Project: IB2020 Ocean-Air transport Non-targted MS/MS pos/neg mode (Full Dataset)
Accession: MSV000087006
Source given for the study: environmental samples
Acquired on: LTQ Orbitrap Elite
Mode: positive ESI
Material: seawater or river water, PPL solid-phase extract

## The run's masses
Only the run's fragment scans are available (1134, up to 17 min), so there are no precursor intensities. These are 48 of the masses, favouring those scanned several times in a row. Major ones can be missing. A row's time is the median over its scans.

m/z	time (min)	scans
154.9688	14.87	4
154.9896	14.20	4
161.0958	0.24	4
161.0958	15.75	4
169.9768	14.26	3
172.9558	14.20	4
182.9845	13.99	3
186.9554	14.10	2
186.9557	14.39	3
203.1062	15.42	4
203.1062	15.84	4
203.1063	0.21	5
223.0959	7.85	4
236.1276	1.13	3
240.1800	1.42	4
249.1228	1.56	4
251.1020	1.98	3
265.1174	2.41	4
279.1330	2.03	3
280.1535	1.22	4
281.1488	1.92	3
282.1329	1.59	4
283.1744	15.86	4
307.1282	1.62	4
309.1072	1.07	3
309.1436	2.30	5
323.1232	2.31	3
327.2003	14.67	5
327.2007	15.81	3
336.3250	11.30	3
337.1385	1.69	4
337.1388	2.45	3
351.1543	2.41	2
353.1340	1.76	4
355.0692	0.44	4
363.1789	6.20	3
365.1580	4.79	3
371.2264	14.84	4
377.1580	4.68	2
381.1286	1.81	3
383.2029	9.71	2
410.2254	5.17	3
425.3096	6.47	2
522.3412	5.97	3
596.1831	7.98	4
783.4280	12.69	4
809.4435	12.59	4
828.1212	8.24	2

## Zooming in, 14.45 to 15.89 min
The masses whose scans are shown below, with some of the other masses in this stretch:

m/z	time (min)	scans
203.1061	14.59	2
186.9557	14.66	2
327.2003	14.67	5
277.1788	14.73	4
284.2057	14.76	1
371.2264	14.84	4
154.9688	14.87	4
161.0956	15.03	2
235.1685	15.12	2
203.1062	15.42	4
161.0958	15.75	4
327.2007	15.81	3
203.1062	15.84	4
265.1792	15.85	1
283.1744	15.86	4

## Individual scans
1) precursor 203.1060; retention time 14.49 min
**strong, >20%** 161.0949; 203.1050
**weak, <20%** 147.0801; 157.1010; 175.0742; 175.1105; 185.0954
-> The ion is C13H15O2+. (p = 1.00).
Annotated peaks:
  157.1010 = C12H13+
  161.0949 = C11H13O+
  175.0742 = C11H11O2+
  175.1105 = C12H15O+
  185.0954 = C13H13O+
  203.1050 = C13H15O2+ (precursor)

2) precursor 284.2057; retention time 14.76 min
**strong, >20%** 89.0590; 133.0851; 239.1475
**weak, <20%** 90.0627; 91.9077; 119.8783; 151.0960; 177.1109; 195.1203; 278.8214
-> C12H30NO6+; most likely C12H26O6 as [M+NH4]+. No structure assigned. (p = 0.91). Class: Organooxygen compounds.
Ranked candidates for C12H26O6 [M+NH4]+:
  3,6,9,12,15-Pentaoxaheptadecan-1-ol, CCOCCOCCOCCOCCOCCO: 33%
  none of these: 67%
Annotated peaks:
  89.0590 = C4H9O2+
  133.0851 = C6H13O3+
  151.0960 = C6H15O4+
  239.1475 = C10H23O6+

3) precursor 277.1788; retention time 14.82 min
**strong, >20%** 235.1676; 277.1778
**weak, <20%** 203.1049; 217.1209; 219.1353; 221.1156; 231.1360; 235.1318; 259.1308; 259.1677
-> The ion is C17H25O3+. (p = 0.99).
Annotated peaks:
  203.1049 = C13H15O2+
  217.1209 = C14H17O2+
  221.1156 = C13H17O3+
  231.1360 = C15H19O2+
  235.1318 = C14H19O3+
  235.1676 = C15H23O2+
  259.1677 = C17H23O2+
  277.1778 = C17H25O3+ (precursor)

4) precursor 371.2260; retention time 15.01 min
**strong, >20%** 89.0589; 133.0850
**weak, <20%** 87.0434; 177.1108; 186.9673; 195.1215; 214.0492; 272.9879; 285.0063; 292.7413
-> Octaethylene glycol, OCCOCCOCCOCCOCCOCCOCCOCCO or a close isomer (C16H34O9, [M+H]+). (p = 0.91). Class: Organooxygen compounds.
Ranked candidates for C16H34O9 [M+H]+:
  Octaethylene glycol, OCCOCCOCCOCCOCCOCCOCCOCCO: 45%
  none of these: 55%
Annotated peaks:
  87.0434 = C4H7O2+
  89.0589 = C4H9O2+
  133.0850 = C6H13O3+
  177.1108 = C8H17O4+
  195.1215 = C8H19O5+

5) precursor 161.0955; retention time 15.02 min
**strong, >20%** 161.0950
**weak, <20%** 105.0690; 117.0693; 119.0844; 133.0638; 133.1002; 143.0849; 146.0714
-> The ion is C11H13O+. (p = 1.00).
Annotated peaks:
  105.0690 = C8H9+
  117.0693 = C9H9+
  119.0844 = C9H11+
  133.0638 = C9H9O+
  133.1002 = C10H13+
  143.0849 = C11H11+
  146.0714 = C10H10O+•
  161.0950 = C11H13O+ (precursor)

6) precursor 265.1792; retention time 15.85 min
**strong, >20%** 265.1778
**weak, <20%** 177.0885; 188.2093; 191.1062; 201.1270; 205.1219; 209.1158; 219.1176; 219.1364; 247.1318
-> The ion is C16H25O3+. (p = 0.91).
Ranked candidates for C16H24O3 [M+H]+:
  CCOC(=O)C1=C(C)OC(C)(C)C2CCC(C)=CC12: 9%
  7-methoxy-2,2,5-trimethyl-4-propyl-3,4-dihydrochromen-6-ol, CCCC1CC(C)(C)Oc2cc(OC)c(O)c(C)c21: 5%
  none of these: 86%
Annotated peaks:
  191.1062 = C12H15O2+
  201.1270 = C14H17O+
  205.1219 = C13H17O2+
  209.1158 = C12H17O3+
  219.1364 = C14H19O2+
  265.1778 = C16H25O3+ (precursor)

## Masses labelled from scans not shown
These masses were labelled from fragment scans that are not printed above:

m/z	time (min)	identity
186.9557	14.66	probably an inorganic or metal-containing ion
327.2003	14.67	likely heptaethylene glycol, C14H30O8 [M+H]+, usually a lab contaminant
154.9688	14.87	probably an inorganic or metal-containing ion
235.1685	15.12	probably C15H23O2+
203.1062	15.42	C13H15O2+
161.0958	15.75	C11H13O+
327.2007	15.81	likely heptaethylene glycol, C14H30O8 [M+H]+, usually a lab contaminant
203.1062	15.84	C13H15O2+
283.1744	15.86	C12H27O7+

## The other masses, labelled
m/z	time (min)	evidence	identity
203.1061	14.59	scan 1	C13H15O2+
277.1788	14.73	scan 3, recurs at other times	C17H25O3+ (perhaps background, or a peak's tail)
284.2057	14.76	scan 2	probably C12H26O6 [M+NH4]+
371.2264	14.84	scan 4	Octaethylene glycol or an isomer, C16H34O9 [M+H]+, usually a lab contaminant
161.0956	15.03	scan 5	C11H13O+
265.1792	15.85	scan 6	C16H25O3+